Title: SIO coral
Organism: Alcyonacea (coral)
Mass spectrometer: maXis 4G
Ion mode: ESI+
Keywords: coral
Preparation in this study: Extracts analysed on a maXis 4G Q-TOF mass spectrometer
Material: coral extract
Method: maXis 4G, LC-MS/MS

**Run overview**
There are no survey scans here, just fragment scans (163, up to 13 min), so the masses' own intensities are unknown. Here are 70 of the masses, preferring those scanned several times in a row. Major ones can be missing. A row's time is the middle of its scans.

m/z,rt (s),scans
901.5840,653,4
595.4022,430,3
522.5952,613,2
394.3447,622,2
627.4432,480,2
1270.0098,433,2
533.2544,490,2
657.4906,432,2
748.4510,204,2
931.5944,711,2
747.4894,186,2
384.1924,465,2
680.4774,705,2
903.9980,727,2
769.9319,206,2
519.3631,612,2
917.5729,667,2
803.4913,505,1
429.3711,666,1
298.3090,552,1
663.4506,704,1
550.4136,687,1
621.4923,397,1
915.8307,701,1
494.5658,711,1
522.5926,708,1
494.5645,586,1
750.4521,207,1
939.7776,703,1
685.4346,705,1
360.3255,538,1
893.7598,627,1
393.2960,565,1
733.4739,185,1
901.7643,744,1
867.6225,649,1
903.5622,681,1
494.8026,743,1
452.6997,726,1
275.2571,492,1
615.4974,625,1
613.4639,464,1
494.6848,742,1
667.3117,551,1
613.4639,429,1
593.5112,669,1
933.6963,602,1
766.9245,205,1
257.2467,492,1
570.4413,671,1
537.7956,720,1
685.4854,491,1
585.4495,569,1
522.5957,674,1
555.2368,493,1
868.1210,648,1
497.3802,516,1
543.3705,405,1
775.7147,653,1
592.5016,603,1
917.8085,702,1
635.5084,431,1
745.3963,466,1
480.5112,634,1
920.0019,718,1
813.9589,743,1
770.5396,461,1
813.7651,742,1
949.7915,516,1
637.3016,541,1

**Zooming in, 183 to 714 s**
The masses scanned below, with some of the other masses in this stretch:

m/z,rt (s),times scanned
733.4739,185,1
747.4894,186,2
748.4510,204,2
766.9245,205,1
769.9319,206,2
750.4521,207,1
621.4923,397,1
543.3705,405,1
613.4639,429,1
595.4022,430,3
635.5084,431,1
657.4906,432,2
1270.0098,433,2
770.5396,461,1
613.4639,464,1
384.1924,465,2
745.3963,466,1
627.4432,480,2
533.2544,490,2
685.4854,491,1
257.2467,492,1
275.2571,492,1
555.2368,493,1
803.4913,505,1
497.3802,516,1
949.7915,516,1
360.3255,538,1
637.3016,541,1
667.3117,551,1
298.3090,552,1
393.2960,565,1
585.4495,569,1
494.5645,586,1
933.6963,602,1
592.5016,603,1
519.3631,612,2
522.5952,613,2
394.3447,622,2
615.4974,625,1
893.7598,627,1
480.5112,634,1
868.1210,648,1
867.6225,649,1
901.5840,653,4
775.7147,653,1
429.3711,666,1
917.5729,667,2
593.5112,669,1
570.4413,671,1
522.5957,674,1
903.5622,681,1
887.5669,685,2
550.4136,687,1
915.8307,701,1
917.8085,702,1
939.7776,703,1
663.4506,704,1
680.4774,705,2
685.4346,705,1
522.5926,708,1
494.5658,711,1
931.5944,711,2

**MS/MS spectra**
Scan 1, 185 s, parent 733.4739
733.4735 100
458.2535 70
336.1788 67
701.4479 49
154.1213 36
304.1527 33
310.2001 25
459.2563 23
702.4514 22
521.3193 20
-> C39H65N4O9+; most likely C39H64N4O9 as [M+H]+. No structure assigned. (p = 0.97).
Annotated peaks: 733.4735 = precursor; 701.4479 = C38H61N4O8+ (loss of CH4O); 458.2535 = C26H36NO6+; 336.1788 = C18H26NO5+; 310.2001 = C17H28NO4+; 304.1527 = C17H22NO4+; 154.1213 = C9H16NO+

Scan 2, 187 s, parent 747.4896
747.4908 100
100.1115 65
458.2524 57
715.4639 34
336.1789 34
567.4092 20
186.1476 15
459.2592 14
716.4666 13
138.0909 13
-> Tentatively Symplostatin 3, CCC(C)C(C(CC(=O)N1CCCC1C(OC)C(C)C(=O)OC(Cc1ccccc1)C(=O)O)OC)N(C)C(=O)C(NC(=O)C(C(C)C)N(C)C)C(C)C or a related isomer (C40H66N4O9, [M+H]+). (p = 0.60). Class: Peptidomimetics.
Annotated peaks: 747.4908 = precursor; 715.4639 = C39H63N4O8+ (loss of CH4O); 567.4092 = C30H55N4O6+ (loss of C10H12O3); 458.2524 = C26H36NO6+; 336.1789 = C18H26NO5+; 186.1476 = C10H20NO2+; 138.0909 = C8H12NO+; 100.1115 = C6H14N+

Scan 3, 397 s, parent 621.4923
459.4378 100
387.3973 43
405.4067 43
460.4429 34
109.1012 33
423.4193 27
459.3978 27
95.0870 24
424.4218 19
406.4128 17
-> C34H69O9+; most likely C34H68O9 as [M+H]+. No structure assigned.

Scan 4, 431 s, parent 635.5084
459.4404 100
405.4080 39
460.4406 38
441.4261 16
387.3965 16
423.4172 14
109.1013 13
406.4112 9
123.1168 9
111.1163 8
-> C35H71O9+; most likely C35H70O9 as [M+H]+. No structure assigned. (p = 0.85).
Annotated peaks: 459.4404 = C28H59O4+ (loss of C7H12O5); 423.4172 = C28H55O2+; 123.1168 = C9H15+; 111.1163 = C8H15+; 109.1013 = C8H13+

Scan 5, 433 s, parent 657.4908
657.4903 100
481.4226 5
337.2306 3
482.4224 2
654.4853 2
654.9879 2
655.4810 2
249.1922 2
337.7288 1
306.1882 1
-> Appears at about the same time as scan 4, and the two masses fit one molecule, C35H70O9, as [M+H]+ there and [M+Na]+ here. That would make the ion C35H70NaO9+.

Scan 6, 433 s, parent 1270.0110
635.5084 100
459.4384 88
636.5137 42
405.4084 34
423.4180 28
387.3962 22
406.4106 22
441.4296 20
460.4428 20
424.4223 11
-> Comes out with scan 4, and the two masses fit one molecule, C35H70O9, as [M+H]+ there and [2M+H]+ here. So this ion is probably C70H141O18+.

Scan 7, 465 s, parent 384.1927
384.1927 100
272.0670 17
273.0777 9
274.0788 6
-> Tentative composition C24H27NNaO2+. (p = 0.60).
Possible structures for C24H27NO2 [M+Na]+ (probability): 0.49 Octocrylene, CCCCC(CC)COC(=O)C(C#N)=C(c1ccccc1)c1ccccc1; 0.51 none of these
Annotated peaks: 384.1927 = precursor; 272.0670 = C16H11NNaO2+ (loss of C8H16)

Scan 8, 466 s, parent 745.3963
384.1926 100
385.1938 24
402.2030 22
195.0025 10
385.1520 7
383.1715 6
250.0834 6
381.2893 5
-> Composition C48H54N2NaO4+; not identified further. (p = 0.92).
Annotated peaks: 383.1715 = C23H24N2NaO2+; 381.2893 = C25H37N2O+; 250.0834 = C14H13NNaO2+

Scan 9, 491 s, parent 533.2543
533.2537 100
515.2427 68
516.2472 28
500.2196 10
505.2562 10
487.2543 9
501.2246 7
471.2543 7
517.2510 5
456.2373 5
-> Tentative composition C33H33N4O3+. A better scan would help confirm this. (p = 0.80).
Annotated peaks: 533.2537 = precursor; 515.2427 = C33H31N4O2+ (loss of H2O); 505.2562 = C32H33N4O2+ (loss of CO); 501.2246 = C32H29N4O2+ (loss of CH4O); 500.2196 = C32H28N4O2+•; 471.2543 = C32H31N4+ (loss of CH2O3)

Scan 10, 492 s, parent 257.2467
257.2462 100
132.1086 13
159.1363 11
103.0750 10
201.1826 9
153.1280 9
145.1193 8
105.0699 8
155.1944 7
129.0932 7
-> Composition C16H33O2+; not identified further.

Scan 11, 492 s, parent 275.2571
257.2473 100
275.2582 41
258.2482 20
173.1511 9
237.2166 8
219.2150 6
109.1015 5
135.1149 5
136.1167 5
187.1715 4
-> Tentative composition C16H35O3+. This ion alone may not settle the call. (p = 0.90).
Annotated peaks: 275.2582 = precursor; 257.2473 = C16H33O2+ (loss of H2O); 109.1015 = C8H13+

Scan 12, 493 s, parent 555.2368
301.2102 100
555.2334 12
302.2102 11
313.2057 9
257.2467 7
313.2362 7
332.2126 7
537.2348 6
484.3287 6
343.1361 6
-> Tentative composition C33H32N4NaO3+. This ion alone may not settle the call.

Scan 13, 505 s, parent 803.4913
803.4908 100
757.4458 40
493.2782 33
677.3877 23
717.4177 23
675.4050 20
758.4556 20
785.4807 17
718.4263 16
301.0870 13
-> Losses from the precursor: H2O to 785.4807, C2H6O to 757.4458. Formula: undetermined. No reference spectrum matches.

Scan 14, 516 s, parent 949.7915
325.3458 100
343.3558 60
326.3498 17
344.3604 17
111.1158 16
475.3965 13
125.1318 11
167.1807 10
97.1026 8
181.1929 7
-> Small ions: 125.1318 C9H17+, 111.1158 C8H15+. Formula: undetermined. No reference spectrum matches.

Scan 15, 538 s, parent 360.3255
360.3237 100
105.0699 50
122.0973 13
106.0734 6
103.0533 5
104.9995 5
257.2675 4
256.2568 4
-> Composition C24H42NO+; not identified further. A better scan would help confirm this. (p = 0.95).
Annotated peaks: 360.3237 = precursor; 105.0699 = C8H9+; 103.0533 = C8H7+

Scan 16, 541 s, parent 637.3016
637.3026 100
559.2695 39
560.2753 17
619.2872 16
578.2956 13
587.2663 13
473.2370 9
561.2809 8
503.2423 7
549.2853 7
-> C37H41N4O6+; most likely C37H40N4O6 as [M+H]+. No structure assigned. (p = 0.92).
Annotated peaks: 637.3026 = precursor; 619.2872 = C37H39N4O5+ (loss of H2O); 587.2663 = C36H35N4O4+; 559.2695 = C35H35N4O3+ (loss of C2H6O3); 549.2853 = C34H37N4O3+ (loss of C3H4O3); 473.2370 = C24H33N4O6+ (loss of C13H8)

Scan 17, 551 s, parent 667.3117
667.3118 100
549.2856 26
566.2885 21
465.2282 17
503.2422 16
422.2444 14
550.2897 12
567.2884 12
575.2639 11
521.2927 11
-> C38H43N4O7+; most likely C38H42N4O7 as [M+H]+. No structure assigned. A better scan would help confirm this. (p = 0.87).
Possible structures for C38H42N4O7 [M+H]+ (probability): 0.36 C=Cc1c(C)c2cc3nc(c4c5nc(cc6[nH]c(cc1[nH]2)c(C)c6CC)C(C)=C5C(=O)OC4(O)C(=O)OCC)C(CCC(=O)OCC)C3C; 0.05 COC(=O)CCC1=C(C)C2=NC1=CC1=NC(=Cc3[nH]c(c(=C(C)O)c3C)=CC3=NC(=C2)C(CCC(=O)OC)=C3C)C(C)=C1CCC(=O)OC; 0.03 CCOC(=O)CC(O)=c1c(C)c2[nH]c1=CC1=NC(=CC3=NC(=CC4=NC(=C2)C(C)=C4CCC(=O)OC)C(CCC(=O)OC)=C3C)C(C)=C1C; 0.56 none of these
Annotated peaks: 667.3118 = precursor; 575.2639 = C35H35N4O4+ (loss of C3H8O3); 566.2885 = C36H40NO5+ (loss of C2H3N3O2); 465.2282 = C29H29N4O2+

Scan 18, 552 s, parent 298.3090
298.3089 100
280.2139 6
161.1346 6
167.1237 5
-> Tentative composition C19H40NO+.

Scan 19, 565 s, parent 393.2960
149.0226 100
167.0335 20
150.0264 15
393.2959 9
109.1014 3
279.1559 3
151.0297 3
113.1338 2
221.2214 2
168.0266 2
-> C22H42NaO4+; most likely C22H42O4 as [M+Na]+. No structure assigned.

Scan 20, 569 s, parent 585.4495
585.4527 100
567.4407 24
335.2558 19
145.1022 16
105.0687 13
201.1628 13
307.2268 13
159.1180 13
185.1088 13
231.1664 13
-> Tentative composition C37H61O5+.

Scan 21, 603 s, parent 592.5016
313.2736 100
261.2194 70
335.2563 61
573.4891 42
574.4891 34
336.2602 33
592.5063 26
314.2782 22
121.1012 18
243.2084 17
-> Losses from the precursor: H2O to 574.4891. Small ions: 121.1012 C9H13+. Formula: undetermined. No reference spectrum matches.

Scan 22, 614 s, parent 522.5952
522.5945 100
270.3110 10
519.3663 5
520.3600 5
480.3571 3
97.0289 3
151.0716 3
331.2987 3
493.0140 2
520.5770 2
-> Tentative composition C36H76N+.

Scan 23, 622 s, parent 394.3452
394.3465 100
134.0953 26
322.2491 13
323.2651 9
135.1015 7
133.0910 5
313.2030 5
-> Tentative composition C28H44N+. A better scan would help confirm this.

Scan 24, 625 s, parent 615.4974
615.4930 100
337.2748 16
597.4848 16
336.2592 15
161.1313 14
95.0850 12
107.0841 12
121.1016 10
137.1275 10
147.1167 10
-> Composition C39H67O5+; not identified further.

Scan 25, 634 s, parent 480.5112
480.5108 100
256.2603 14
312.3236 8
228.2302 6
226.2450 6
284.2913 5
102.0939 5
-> Composition C32H66NO+; not identified further. A better scan would help confirm this.

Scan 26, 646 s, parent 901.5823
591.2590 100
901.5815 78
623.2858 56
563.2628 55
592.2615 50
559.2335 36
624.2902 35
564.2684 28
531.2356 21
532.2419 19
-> C56H77N4O6+; most likely C56H76N4O6 as [M+H]+. No structure assigned. (p = 0.72).
Possible structures for C56H76N4O6 [M+H]+ (probability): 0.19 C=CC1=C(C)C2=NC1=CC1=NC(=CC3=C(C)C4=C(O)C(OC)(C(=O)OC)C(=C5NC(=C2)C(C)C5CCC(=O)OCC=C(C)CCCC(C)CCCC(C)CCCC(C)C)C4=N3)C(CC)=C1C; 0.81 none of these
Annotated peaks: 901.5815 = precursor; 624.2902 = C36H40N4O6+•; 623.2858 = C36H39N4O6+; 591.2590 = C35H35N4O5+; 564.2684 = C34H36N4O4+•; 563.2628 = C34H35N4O4+; 559.2335 = C34H31N4O4+; 532.2419 = C30H34N3O6+; 531.2356 = C33H31N4O3+

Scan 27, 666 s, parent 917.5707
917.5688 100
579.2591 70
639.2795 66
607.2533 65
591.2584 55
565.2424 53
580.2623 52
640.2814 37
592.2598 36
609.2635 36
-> Tentative composition C56H75N4O7+. The selected precursor is its M+2 isotope peak. (p = 0.51)

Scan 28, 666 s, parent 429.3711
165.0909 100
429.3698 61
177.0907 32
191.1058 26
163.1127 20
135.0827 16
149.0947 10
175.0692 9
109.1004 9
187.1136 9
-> Formula candidates: C29H49O2+, score 0.66. Under C29H49O2+: fragment formulas: 191.1058 C12H15O2+, 177.0907 C11H13O2+, 165.0909 C10H13O2+, 149.0947 C10H13O+, 109.1004 C8H13+. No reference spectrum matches.

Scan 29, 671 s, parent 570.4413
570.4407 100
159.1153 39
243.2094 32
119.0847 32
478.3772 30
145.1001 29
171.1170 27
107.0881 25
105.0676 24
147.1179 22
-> Small ions: 171.1170 C13H15+, 145.1001 C11H13+, 119.0847 C9H11+. Formula: undetermined. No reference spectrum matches.

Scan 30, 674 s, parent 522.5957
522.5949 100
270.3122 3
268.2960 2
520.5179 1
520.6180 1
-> Composition C36H76N+; not identified further.

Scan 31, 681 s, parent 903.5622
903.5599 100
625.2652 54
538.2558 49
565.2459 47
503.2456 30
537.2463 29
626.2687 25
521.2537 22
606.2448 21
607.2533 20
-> Tentative composition C55H75N4O7+. (p = 0.60).
Annotated peaks: 903.5599 = precursor; 625.2652 = C35H37N4O7+; 607.2533 = C35H35N4O6+; 606.2448 = C37H36NO7+; 565.2459 = C35H35NO6+•; 537.2463 = C32H33N4O4+; 503.2456 = C25H35N4O7+

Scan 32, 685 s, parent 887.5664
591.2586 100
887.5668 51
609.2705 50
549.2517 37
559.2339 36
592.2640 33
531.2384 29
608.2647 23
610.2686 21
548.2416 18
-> Tentative composition C55H75N4O6+. A better scan would help confirm this. (p = 0.75).
Possible structures for C55H74N4O6 [M+H]+ (probability): 0.14 Bacteriochlorophyll B, CC=C1c2cc3[nH]c4c(c3C)C(=O)C(C(=O)OC)c4c3nc(cc4[nH]c(cc(n2)C1C)c(C(C)=O)c4C)C(C)C3CCC(=O)OCC=C(C)CCCC(C)CCCC(C)CCCC(C)C; 0.05 C=Cc1c2[nH]c(c1C)C=C1NC(=C3c4[nH]c(c(C)c4C(=O)C3C(=O)OC)C=c3[nH]c(c(C=O)c3CC)=C2)C(CCC(=O)OCC=C(C)CCCC(C)CCCC(C)CCCC(C)C)C1C; 0.03 C=Cc1c(=CO)c2cc3nc(c4c5nc(cc6[nH]c(cc1[nH]2)c(C)c6CC)=C(C)C5=C(O)C4C(=O)OC)C(CCC(=O)OCC=C(C)CCCC(C)CCCC(C)CCCC(C)C)C3C; 0.78 none of these
Annotated peaks: 887.5668 = precursor; 609.2705 = C35H37N4O6+; 591.2586 = C35H35N4O5+; 559.2339 = C34H31N4O4+; 549.2517 = C35H35NO5+•; 548.2416 = C35H34NO5+; 531.2384 = C33H31N4O3+

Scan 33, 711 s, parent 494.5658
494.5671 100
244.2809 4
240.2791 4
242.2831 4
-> Tentative composition C34H72N+. (p = 0.88). Class: Organonitrogen compounds.
Annotated peaks: 494.5671 = precursor; 242.2831 = C16H36N+

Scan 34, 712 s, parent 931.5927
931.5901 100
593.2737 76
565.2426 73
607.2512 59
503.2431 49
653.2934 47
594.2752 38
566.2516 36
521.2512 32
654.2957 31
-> Formula: undetermined. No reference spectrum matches.

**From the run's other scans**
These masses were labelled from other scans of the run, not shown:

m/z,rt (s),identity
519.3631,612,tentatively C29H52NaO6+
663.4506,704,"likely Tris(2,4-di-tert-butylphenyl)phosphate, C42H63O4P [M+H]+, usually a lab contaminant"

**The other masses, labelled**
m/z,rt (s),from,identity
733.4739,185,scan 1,probably C39H64N4O9 [M+H]+
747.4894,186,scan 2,"tentatively Symplostatin 3 or an isomer, C40H66N4O9 [M+H]+"
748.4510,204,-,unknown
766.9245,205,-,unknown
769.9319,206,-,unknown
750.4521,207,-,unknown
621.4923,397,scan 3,probably C34H68O9 [M+H]+
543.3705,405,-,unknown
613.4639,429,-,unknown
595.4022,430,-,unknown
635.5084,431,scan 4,probably C35H70O9 [M+H]+
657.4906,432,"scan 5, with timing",probably [M+Na]+ of the molecule that gives 635.5084 (C35H70O9)
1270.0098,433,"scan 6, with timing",probably [2M+H]+ of the molecule that gives 635.5084 (C35H70O9)
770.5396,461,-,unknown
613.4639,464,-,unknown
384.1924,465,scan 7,tentatively C24H27NNaO2+
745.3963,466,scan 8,C48H54N2NaO4+
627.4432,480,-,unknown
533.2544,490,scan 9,tentatively C33H33N4O3+
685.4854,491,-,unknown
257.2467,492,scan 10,probably C16H33O2+
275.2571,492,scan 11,tentatively C16H35O3+
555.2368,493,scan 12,tentatively C33H32N4NaO3+
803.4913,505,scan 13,unknown
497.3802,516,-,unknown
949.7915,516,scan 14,unknown
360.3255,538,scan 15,probably C24H42NO+
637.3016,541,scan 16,probably C37H40N4O6 [M+H]+
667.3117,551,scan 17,probably C38H42N4O7 [M+H]+
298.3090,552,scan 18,tentatively C19H40NO+
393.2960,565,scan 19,probably C22H42O4 [M+Na]+
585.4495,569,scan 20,tentatively C37H61O5+
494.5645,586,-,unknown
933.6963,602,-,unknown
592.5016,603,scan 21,unknown
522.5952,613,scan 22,tentatively C36H76N+
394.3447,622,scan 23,tentatively C28H44N+
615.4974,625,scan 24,probably C39H67O5+
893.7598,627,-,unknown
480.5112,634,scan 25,probably C32H66NO+
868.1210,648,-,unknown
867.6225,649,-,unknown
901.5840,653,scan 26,probably C56H76N4O6 [M+H]+
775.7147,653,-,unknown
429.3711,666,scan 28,unknown
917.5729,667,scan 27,perhaps an isotope peak of C56H75N4O7+
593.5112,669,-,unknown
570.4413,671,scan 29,unknown
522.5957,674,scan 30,probably C36H76N+
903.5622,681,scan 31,tentatively C55H75N4O7+
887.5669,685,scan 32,tentatively C55H75N4O6+
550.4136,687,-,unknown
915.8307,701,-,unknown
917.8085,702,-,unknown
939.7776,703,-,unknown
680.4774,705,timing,"probably [M+NH4]+ of the molecule that gives 663.4506 (likely Tris(2,4-di-tert-butylphenyl)phosphate), usually a lab contaminant"
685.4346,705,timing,"probably [M+Na]+ of the molecule that gives 663.4506 (likely Tris(2,4-di-tert-butylphenyl)phosphate), usually a lab contaminant"
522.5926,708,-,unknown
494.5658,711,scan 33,tentatively C34H72N+
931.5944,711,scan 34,unknown

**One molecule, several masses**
- At 431 s, 3 masses probably come from one molecule, C35H70O9: 635.5084 [M+H]+, 657.4906 [M+Na]+ and 1270.0098 [2M+H]+.
- At 704 s, 3 masses probably come from one molecule, likely Tris(2,4-di-tert-butylphenyl)phosphate (C42H63O4P), usually a lab contaminant: 663.4506 [M+H]+, 685.4346 [M+Na]+ and 680.4774 [M+NH4]+.